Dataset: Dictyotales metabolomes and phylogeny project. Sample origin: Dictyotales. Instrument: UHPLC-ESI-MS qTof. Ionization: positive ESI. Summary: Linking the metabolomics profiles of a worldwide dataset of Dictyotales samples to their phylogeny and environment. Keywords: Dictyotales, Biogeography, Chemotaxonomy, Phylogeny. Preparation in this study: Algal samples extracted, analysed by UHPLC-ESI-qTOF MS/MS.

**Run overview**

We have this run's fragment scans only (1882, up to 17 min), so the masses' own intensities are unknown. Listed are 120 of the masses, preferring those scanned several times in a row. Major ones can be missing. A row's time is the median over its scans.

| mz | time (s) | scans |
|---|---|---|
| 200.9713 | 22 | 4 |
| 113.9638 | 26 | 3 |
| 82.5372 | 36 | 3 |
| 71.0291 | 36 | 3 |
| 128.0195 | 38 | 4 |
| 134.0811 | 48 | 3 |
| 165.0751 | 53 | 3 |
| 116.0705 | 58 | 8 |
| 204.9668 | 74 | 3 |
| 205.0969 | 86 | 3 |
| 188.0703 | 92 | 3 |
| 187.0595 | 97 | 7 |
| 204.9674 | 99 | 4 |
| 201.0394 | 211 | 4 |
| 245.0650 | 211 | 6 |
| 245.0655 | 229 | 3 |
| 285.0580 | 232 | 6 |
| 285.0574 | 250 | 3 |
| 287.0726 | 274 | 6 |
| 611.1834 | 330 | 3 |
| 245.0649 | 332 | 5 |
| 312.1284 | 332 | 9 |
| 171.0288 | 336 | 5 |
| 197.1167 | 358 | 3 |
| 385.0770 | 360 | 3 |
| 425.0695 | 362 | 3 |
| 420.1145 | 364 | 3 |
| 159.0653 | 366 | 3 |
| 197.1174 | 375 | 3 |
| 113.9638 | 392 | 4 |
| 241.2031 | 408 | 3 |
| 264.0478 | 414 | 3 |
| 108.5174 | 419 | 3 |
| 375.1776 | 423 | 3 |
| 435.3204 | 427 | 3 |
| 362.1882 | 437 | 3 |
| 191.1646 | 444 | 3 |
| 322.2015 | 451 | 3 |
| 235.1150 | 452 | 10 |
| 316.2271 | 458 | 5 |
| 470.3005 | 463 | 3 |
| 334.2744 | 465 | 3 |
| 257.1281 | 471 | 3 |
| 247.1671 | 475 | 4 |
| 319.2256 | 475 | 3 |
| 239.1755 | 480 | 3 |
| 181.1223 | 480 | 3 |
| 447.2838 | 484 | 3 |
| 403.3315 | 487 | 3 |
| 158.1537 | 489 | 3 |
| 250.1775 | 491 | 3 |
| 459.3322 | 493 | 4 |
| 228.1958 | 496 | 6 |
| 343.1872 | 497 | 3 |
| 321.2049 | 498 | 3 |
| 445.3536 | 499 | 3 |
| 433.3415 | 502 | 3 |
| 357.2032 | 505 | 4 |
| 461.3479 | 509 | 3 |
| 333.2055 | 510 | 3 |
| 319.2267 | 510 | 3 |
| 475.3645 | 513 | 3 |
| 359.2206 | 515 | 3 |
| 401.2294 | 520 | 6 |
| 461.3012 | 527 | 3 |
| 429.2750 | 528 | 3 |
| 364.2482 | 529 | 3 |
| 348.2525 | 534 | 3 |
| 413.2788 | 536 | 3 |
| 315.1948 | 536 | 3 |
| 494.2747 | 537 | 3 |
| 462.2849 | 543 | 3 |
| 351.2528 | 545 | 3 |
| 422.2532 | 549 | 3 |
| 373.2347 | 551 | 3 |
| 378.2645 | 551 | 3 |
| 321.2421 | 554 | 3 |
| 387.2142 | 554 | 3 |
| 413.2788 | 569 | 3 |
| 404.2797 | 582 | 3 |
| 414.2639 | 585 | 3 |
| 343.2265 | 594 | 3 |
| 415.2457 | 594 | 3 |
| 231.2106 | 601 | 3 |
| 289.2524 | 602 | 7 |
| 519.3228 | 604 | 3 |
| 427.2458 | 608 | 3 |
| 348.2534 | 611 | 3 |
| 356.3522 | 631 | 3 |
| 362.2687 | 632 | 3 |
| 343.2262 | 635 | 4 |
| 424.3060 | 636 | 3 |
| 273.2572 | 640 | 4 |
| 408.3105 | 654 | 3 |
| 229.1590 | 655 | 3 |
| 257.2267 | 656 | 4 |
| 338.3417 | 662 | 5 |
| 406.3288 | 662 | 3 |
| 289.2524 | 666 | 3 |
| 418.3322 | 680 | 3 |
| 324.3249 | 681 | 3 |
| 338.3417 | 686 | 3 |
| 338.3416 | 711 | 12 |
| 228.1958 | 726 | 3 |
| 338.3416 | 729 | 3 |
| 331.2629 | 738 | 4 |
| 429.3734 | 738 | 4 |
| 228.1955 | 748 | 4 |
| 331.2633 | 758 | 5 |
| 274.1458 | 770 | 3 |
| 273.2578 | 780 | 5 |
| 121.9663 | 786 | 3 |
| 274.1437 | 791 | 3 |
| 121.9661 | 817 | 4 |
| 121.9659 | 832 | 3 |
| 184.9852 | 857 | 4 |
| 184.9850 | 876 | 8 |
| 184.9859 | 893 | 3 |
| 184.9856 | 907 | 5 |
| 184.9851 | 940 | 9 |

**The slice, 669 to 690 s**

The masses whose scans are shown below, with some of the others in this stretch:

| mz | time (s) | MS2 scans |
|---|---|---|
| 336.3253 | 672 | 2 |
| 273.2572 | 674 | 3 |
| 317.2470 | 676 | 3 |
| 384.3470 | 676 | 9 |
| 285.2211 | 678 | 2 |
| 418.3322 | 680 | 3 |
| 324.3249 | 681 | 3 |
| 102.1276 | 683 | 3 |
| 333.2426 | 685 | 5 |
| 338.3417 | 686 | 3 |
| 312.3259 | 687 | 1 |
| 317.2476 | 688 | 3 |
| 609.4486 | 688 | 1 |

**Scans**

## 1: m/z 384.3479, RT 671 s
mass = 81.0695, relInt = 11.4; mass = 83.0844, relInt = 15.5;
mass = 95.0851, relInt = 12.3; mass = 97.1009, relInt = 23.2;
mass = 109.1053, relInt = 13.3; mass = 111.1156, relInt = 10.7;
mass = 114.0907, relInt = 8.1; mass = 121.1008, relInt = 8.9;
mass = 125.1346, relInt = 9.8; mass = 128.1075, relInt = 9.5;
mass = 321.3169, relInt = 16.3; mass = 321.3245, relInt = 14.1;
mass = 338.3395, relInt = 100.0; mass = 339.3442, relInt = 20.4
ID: The ion is C23H46NO3+. A better scan would help confirm this.

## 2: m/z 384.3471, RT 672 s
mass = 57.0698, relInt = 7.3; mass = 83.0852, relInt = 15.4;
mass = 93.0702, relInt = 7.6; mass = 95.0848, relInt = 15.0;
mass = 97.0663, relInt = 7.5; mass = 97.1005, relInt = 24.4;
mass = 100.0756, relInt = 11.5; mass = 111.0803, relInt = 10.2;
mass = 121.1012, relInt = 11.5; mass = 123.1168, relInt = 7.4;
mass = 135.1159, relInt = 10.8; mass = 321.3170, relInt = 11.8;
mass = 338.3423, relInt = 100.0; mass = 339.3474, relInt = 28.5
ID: C23H46NO3+; most likely C23H45NO3 as [M+H]+. No structure assigned. Estimated probability 0.97.
Fragment ions: 57.0698 C4H9+; 83.0852 C6H11+; 93.0702 C7H9+; 95.0848 C7H11+; 97.1005 C7H13+; 100.0756 C5H10NO+; 111.0803 C7H11O+; 121.1012 C9H13+; 123.1168 C9H15+; 135.1159 C10H15+; 321.3170 C22H41O+; 338.3423 C22H44NO+

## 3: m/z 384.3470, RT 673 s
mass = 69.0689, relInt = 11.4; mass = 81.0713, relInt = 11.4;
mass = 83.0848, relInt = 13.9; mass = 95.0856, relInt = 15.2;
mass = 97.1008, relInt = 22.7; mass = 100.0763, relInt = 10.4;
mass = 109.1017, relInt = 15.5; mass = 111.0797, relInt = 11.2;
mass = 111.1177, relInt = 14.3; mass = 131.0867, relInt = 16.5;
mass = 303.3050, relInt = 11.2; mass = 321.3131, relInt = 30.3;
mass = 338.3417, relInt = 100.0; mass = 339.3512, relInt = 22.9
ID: The ion is C23H46NO3+. Estimated probability 0.99.
Fragment ions: 69.0689 C5H9+; 83.0848 C6H11+; 95.0856 C7H11+; 97.1008 C7H13+; 100.0763 C5H10NO+; 109.1017 C8H13+; 111.0797 C7H11O+; 111.1177 C8H15+; 303.3050 C22H39+; 338.3417 C22H44NO+

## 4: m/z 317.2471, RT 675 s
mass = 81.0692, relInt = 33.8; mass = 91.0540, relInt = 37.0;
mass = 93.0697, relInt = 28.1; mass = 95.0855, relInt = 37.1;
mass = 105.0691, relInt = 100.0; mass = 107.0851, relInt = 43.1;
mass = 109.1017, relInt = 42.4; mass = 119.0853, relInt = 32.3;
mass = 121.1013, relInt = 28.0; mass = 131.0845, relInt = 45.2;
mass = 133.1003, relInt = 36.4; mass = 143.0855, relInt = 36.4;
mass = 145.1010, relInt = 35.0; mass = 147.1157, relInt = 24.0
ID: The ion is C21H33O2+. Estimated probability 1.00.
Fragment ions: 81.0692 C6H9+; 91.0540 C7H7+; 93.0697 C7H9+; 95.0855 C7H11+; 105.0691 C8H9+; 107.0851 C8H11+; 109.1017 C8H13+; 119.0853 C9H11+; 121.1013 C9H13+; 133.1003 C10H13+; 143.0855 C11H11+; 145.1010 C11H13+

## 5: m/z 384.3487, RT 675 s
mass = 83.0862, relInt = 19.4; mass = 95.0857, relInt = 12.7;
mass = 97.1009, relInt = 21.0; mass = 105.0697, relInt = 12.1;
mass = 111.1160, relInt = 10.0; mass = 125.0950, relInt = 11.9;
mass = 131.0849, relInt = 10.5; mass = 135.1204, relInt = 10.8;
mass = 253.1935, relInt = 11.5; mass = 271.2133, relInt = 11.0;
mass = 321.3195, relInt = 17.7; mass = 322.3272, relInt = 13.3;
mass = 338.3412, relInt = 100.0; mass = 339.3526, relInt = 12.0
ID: C23H46NO3+; most likely C23H45NO3 as [M+H]+. No structure assigned. Estimated probability 0.92.
Fragment ions: 83.0862 C6H11+; 95.0857 C7H11+; 97.1009 C7H13+; 105.0697 C8H9+; 111.1160 C8H15+; 131.0849 C10H11+; 338.3412 C22H44NO+
Ranked candidates for C23H45NO3 [M+H]+: 23-amino-23-oxotricosanoic acid, NC(=O)CCCCCCCCCCCCCCCCCCCCCC(=O)O (0.14); none of these (0.86)

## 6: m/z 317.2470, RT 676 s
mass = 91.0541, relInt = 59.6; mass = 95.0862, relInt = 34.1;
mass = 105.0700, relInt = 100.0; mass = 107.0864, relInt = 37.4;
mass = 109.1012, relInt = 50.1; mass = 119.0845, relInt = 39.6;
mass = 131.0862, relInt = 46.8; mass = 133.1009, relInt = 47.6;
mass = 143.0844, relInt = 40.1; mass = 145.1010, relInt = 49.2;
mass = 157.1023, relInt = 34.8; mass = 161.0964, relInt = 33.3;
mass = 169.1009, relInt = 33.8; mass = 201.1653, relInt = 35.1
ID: The ion is C21H33O2+. Estimated probability 1.00.
Fragment ions: 91.0541 C7H7+; 95.0862 C7H11+; 105.0700 C8H9+; 107.0864 C8H11+; 109.1012 C8H13+; 131.0862 C10H11+; 133.1009 C10H13+; 145.1010 C11H13+; 161.0964 C11H13O+; 169.1009 C13H13+

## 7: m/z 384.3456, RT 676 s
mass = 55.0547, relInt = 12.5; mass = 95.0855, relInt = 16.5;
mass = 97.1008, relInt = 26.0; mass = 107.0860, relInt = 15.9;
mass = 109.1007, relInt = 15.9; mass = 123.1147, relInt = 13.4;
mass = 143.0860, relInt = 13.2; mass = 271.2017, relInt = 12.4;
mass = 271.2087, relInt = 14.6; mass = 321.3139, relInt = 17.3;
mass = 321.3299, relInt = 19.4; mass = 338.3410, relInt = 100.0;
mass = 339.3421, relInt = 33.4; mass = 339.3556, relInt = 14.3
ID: C23H46NO3+; most likely C23H45NO3 as [M+H]+. No structure assigned. Estimated probability 0.94.
Fragment ions: 55.0547 C4H7+; 95.0855 C7H11+; 97.1008 C7H13+; 107.0860 C8H11+; 109.1007 C8H13+; 143.0860 C11H11+; 321.3139 C22H41O+; 338.3410 C22H44NO+

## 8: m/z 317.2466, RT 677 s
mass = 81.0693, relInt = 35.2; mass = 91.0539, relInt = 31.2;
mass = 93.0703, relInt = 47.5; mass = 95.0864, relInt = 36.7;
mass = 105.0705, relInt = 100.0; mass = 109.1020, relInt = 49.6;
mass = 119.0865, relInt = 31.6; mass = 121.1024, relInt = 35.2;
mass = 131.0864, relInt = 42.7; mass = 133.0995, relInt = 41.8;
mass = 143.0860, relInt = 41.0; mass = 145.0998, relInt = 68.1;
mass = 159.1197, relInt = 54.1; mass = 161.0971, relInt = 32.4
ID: The ion is C21H33O2+. Estimated probability 1.00.
Fragment ions: 81.0693 C6H9+; 91.0539 C7H7+; 93.0703 C7H9+; 95.0864 C7H11+; 105.0705 C8H9+; 109.1020 C8H13+; 119.0865 C9H11+; 131.0864 C10H11+; 143.0860 C11H11+

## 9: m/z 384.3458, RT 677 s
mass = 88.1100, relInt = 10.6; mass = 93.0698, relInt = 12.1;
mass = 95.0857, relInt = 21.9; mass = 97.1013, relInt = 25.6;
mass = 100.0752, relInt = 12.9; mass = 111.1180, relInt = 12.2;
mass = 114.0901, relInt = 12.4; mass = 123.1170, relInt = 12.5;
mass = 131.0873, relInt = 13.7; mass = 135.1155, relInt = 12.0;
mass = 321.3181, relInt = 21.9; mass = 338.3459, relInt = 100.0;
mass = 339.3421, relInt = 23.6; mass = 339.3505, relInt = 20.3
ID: The ion is C23H46NO3+.

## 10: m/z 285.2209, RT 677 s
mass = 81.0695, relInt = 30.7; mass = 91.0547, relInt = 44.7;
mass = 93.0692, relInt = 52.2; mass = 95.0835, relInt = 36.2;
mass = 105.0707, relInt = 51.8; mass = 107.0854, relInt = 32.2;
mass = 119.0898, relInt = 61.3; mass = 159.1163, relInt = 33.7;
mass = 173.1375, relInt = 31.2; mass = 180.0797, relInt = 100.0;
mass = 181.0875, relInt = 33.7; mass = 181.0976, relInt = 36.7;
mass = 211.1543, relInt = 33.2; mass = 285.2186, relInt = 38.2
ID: The ion is C20H29O+. Some main peaks are unassigned, so the spectrum may be mixed.

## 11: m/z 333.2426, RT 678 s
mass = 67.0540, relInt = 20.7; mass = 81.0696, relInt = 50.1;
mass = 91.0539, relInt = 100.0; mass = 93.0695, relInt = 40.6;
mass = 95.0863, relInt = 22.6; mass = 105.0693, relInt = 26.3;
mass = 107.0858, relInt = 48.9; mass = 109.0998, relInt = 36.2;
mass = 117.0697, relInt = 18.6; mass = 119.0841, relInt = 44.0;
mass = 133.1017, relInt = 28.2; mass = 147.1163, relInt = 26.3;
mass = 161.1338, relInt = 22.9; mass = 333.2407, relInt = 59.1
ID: The ion is C21H33O3+. Estimated probability 1.00.
Fragment ions: 67.0540 C5H7+; 81.0696 C6H9+; 91.0539 C7H7+; 93.0695 C7H9+; 95.0863 C7H11+; 105.0693 C8H9+; 107.0858 C8H11+; 117.0697 C9H9+; 133.1017 C10H13+; 147.1163 C11H15+; 333.2407 C21H33O3+ (precursor)
Ranked candidates for C21H32O3 [M+H]+: oxymetholone, CC12CC(=CO)C(=O)CC1CCC1C2CCC2(C)C1CCC2(C)O (0.11); 5beta-dihydrodeoxycorticosterone, CC12CCC(=O)CC1CCC1C2CCC2(C)C(C(=O)CO)CCC12 (0.07); Alfaxalone, CC(=O)C1CCC2C3CCC4CC(O)CCC4(C)C3C(=O)CC12C (0.03); none of these (0.79)

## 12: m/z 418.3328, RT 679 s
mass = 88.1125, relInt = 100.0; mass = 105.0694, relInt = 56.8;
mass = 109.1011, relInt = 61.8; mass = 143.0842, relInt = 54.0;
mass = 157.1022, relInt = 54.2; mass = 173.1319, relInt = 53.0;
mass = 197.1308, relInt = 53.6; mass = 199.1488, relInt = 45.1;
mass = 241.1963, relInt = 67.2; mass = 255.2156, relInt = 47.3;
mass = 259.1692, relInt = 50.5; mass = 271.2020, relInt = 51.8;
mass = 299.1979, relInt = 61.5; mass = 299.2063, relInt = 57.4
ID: The ion is C26H44NO3+. A better scan would help confirm this.

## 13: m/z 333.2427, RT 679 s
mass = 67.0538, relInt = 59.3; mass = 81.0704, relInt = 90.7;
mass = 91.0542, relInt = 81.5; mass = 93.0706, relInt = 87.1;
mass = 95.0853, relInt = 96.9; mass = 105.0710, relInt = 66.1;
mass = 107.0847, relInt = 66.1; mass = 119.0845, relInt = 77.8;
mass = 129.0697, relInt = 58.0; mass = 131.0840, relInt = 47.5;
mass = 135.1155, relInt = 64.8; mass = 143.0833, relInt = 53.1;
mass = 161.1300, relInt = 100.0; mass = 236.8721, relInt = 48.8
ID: The ion is C21H33O3+.

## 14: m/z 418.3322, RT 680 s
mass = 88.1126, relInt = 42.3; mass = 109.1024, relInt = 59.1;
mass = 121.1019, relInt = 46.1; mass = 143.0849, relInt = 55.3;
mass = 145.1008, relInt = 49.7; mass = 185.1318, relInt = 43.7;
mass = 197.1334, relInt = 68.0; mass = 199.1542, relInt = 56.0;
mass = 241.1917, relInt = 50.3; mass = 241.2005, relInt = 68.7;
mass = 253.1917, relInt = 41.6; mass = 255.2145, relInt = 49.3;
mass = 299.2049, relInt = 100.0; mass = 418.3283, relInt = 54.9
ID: Fragments with one fitting formula: 145.1008 C11H13+, 143.0849 C11H11+, 121.1019 C9H13+, 88.1126 C5H14N+. No formula scored well. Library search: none.

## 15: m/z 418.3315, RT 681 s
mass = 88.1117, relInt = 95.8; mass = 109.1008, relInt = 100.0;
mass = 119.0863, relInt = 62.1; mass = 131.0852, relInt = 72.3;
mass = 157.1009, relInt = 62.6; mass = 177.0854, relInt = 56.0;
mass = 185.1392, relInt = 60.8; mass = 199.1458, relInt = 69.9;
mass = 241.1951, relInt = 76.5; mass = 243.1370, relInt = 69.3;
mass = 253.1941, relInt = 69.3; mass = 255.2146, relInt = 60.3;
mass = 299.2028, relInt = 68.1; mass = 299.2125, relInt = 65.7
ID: The ion is C26H44NO3+.

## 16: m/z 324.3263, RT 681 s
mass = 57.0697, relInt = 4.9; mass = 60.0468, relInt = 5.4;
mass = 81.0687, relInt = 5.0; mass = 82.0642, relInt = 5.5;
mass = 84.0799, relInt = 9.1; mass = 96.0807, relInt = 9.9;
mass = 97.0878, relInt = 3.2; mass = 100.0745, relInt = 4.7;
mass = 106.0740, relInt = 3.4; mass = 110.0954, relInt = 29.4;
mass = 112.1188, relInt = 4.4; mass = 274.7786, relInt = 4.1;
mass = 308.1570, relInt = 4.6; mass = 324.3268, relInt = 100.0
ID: Ion formula probably C21H42NO+. A better scan would help confirm this. Estimated probability 0.80.
Fragment ions: 57.0697 C4H9+; 82.0642 C5H8N+; 84.0799 C5H10N+; 96.0807 C6H10N+; 110.0954 C7H12N+; 324.3268 C21H42NO+ (precursor)

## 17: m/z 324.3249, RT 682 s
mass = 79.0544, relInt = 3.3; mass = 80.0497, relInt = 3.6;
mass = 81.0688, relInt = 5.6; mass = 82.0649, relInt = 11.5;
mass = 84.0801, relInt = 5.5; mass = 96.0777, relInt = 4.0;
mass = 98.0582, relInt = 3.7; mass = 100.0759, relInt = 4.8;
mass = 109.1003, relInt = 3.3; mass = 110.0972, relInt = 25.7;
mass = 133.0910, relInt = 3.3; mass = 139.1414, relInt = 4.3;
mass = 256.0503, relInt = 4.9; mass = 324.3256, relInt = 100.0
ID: Ion formula probably C21H42NO+. Estimated probability 0.57.
Fragment ions: 79.0544 C6H7+; 80.0497 C5H6N+; 82.0649 C5H8N+; 84.0801 C5H10N+; 100.0759 C5H10NO+; 109.1003 C8H13+; 110.0972 C7H12N+; 324.3256 C21H42NO+ (precursor)

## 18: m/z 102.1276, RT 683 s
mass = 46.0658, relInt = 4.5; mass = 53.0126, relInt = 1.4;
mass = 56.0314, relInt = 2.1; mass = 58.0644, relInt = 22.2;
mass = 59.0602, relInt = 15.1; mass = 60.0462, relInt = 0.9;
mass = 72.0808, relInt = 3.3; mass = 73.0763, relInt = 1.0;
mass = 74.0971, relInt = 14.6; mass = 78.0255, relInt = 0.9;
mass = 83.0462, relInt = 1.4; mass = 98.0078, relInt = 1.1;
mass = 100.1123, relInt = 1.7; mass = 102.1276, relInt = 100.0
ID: [M+H]+ of C6H15N, probably Triethylamine, CCN(CC)CC. Estimated probability 0.81. Likely class: Organonitrogen compounds.
Fragment ions: 46.0658 C2H8N+; 58.0644 C3H8N+; 72.0808 C4H10N+; 74.0971 C4H12N+; 102.1276 C6H16N+ (precursor)
Ranked candidates for C6H15N [M+H]+: Triethylamine, CCN(CC)CC (0.81); none of these (0.19)

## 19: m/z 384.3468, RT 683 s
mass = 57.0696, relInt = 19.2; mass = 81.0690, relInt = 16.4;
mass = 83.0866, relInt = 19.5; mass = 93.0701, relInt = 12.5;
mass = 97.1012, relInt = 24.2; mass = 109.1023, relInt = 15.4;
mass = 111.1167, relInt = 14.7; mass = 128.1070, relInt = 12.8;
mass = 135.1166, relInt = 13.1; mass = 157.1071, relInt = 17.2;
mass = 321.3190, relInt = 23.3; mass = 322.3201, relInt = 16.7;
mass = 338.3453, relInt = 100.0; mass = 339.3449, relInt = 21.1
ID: C23H46NO3+; most likely C23H45NO3 as [M+H]+. No structure assigned.

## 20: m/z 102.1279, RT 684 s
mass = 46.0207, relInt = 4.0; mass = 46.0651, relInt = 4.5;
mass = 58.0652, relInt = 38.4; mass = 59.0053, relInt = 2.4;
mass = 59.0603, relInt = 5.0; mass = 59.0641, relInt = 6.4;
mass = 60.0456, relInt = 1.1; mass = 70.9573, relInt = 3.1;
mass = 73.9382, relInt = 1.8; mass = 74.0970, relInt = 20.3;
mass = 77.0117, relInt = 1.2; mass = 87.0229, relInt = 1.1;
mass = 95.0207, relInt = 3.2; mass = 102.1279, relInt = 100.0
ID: Ion formula probably C6H16N+. This spectrum alone may not be enough to confirm it. Estimated probability 0.54.
Fragment ions: 46.0651 C2H8N+; 58.0652 C3H8N+; 74.0970 C4H12N+; 102.1279 C6H16N+ (precursor)
Ranked candidates for C6H15N [M+H]+: Triethylamine, CCN(CC)CC (0.18); hexylamine, CCCCCCN (0.12); none of these (0.70)

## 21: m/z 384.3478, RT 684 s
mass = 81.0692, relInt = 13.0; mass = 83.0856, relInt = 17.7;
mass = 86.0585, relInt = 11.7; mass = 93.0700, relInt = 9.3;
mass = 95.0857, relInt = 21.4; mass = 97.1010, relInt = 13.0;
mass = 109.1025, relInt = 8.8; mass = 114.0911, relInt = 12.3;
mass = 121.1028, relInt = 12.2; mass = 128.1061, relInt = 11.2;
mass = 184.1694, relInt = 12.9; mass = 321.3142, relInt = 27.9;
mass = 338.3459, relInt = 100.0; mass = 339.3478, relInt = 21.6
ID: The ion is C23H46NO3+.

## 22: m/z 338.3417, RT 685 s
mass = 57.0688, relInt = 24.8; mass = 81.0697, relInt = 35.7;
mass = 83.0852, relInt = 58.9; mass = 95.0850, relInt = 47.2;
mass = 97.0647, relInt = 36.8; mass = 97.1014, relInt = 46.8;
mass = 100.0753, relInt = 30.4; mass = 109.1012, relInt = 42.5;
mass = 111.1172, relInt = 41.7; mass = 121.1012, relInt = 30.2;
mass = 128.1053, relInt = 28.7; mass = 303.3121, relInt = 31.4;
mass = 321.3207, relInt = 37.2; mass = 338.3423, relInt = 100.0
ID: Likely the lipid FA 22:1 amide (C22H43NO, [M+H]+). Estimated probability 0.77.
Fragment ions: 81.0697 C6H9+; 83.0852 C6H11+; 95.0850 C7H11+; 97.0647 C6H9O+; 97.1014 C7H13+; 100.0753 C5H10NO+; 109.1012 C8H13+; 111.1172 C8H15+; 121.1012 C9H13+; 338.3423 C22H44NO+ (precursor)

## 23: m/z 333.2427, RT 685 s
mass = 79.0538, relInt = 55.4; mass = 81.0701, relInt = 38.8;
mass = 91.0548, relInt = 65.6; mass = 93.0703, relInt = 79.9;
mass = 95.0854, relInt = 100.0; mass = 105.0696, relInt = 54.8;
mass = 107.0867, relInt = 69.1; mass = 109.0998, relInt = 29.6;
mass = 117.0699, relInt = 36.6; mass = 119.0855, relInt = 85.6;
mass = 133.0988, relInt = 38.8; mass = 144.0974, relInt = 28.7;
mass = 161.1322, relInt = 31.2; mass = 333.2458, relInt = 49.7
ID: Fragments with one fitting formula: 161.1322 C12H17+, 119.0855 C9H11+, 117.0699 C9H9+, 105.0696 C8H9+, 95.0854 C7H11+, 93.0703 C7H9+, 91.0548 C7H7+, 81.0701 C6H9+, 79.0538 C6H7+. Often a marker: 91.0548 (benzyl or tropylium); isomers are possible. No formula scored well. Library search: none.

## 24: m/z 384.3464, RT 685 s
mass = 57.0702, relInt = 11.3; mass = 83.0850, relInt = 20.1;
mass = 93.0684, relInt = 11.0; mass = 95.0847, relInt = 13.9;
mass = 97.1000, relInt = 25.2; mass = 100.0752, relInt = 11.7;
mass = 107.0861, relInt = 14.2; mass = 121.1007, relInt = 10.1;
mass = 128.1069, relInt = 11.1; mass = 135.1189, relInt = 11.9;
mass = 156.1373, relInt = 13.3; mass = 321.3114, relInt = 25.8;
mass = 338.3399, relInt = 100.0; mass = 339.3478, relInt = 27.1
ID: C23H46NO3+; most likely C23H45NO3 as [M+H]+. No structure assigned. Estimated probability 0.97.
Fragment ions: 57.0702 C4H9+; 83.0850 C6H11+; 95.0847 C7H11+; 100.0752 C5H10NO+; 107.0861 C8H11+; 121.1007 C9H13+; 128.1069 C7H14NO+; 156.1373 C9H18NO+; 338.3399 C22H44NO+

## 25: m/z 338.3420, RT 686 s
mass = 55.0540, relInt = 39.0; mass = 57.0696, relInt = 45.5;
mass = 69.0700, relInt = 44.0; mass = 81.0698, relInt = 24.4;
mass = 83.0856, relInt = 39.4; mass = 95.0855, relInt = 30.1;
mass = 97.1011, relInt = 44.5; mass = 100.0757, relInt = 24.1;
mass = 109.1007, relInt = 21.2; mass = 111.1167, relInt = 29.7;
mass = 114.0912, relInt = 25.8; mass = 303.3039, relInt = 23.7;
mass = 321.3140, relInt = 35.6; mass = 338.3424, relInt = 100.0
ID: The ion is C22H44NO+. Estimated probability 1.00.
Fragment ions: 55.0540 C4H7+; 57.0696 C4H9+; 69.0700 C5H9+; 81.0698 C6H9+; 83.0856 C6H11+; 95.0855 C7H11+; 97.1011 C7H13+; 100.0757 C5H10NO+; 109.1007 C8H13+; 111.1167 C8H15+; 114.0912 C6H12NO+; 303.3039 C22H39+; 321.3140 C22H41O+; 338.3424 C22H44NO+ (precursor)

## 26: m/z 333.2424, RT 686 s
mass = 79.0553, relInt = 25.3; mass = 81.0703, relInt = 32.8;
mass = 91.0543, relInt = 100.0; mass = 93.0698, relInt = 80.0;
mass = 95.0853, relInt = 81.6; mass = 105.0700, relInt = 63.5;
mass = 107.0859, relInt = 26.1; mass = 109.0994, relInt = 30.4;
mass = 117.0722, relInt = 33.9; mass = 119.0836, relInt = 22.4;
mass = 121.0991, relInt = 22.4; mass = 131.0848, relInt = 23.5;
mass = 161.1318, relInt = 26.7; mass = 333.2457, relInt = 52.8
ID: Fragments with one fitting formula: 161.1318 C12H17+, 131.0848 C10H11+, 107.0859 C8H11+, 105.0700 C8H9+, 95.0853 C7H11+, 93.0698 C7H9+, 91.0543 C7H7+, 81.0703 C6H9+. Often a marker: 91.0543 (benzyl or tropylium); isomers are possible. No formula scored well. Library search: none.

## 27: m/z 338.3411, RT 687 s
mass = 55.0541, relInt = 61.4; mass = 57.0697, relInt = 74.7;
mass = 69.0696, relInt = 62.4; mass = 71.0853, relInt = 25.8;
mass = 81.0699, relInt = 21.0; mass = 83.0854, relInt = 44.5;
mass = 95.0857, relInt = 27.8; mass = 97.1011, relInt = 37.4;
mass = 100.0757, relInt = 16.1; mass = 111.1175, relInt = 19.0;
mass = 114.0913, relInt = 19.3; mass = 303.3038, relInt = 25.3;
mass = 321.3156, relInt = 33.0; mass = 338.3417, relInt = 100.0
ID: FA 22:1 amide, C22H43NO, [M+H]+ (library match). The chain is known only by its carbons and double bonds. (fatty acid amide).
Fragment ions: 55.0541 C4H7+; 57.0697 C4H9+; 69.0696 C5H9+; 71.0853 C5H11+; 81.0699 C6H9+; 83.0854 C6H11+; 95.0857 C7H11+; 97.1011 C7H13+; 100.0757 C5H10NO+; 111.1175 C8H15+; 114.0913 C6H12NO+; 303.3038 C22H39+; 321.3156 C22H41O+; 338.3417 C22H44NO+ (precursor)

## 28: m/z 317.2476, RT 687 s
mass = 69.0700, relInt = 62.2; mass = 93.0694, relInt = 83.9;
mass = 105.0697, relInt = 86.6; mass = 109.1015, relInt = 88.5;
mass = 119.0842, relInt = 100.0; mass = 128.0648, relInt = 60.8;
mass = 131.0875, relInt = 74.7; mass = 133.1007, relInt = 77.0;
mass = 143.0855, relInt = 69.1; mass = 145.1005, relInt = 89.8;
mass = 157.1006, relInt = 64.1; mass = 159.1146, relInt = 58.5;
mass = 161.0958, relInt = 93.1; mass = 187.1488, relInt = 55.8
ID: C21H33O2+; most likely C21H32O2 as [M+H]+. No structure assigned. Estimated probability 0.84.
Fragment ions: 69.0700 C5H9+; 93.0694 C7H9+; 105.0697 C8H9+; 109.1015 C8H13+; 133.1007 C10H13+; 143.0855 C11H11+; 145.1005 C11H13+; 157.1006 C12H13+; 161.0958 C11H13O+; 187.1488 C14H19+

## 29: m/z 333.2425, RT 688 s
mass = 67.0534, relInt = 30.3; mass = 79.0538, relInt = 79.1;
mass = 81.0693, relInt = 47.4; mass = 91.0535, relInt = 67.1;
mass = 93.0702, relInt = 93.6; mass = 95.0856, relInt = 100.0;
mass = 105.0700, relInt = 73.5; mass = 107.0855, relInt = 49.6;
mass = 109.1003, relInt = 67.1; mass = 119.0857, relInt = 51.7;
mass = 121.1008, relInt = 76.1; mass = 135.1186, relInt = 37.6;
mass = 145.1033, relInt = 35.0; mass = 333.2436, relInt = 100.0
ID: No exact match. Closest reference: FA 18:3;O ([M+H-H2O]+ 277.2162), shifted by +56.0262 (+C3H4O). 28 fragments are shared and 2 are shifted. That gives C21H33O3+. The scaffold is a hypothesis.
Fragment ions: 67.0534 C5H7+; 79.0538 C6H7+; 81.0693 C6H9+; 91.0535 C7H7+; 93.0702 C7H9+; 95.0856 C7H11+; 105.0700 C8H9+; 107.0855 C8H11+; 109.1003 C8H13+; 119.0857 C9H11+; 121.1008 C9H13+; 333.2436 C21H33O3+ (precursor)

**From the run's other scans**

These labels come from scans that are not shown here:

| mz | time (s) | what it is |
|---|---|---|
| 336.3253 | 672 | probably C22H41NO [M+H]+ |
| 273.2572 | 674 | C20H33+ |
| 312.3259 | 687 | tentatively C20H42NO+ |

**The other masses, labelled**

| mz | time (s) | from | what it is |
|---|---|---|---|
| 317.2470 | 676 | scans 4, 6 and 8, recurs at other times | C21H33O2+ (perhaps background, or a peak's tail) |
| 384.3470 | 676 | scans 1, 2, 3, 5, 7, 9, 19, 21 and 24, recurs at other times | probably C23H45NO3 [M+H]+ (perhaps background, or a peak's tail) |
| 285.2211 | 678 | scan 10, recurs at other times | probably C20H29O+ (the spectrum may be mixed) (perhaps background, or a peak's tail) |
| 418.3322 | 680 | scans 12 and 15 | probably C26H44NO3+ |
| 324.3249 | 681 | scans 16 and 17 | tentatively C21H42NO+ |
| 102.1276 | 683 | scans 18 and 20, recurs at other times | likely Triethylamine, C6H15N [M+H]+, usually a lab contaminant (perhaps background, or a peak's tail) |
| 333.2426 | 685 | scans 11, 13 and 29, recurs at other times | C21H33O3+ (perhaps background, or a peak's tail) |
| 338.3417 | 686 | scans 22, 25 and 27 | likely FA 22:1 amide, C22H43NO [M+H]+, usually a lab contaminant |
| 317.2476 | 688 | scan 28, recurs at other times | probably C21H32O2 [M+H]+ (perhaps background, or a peak's tail) |
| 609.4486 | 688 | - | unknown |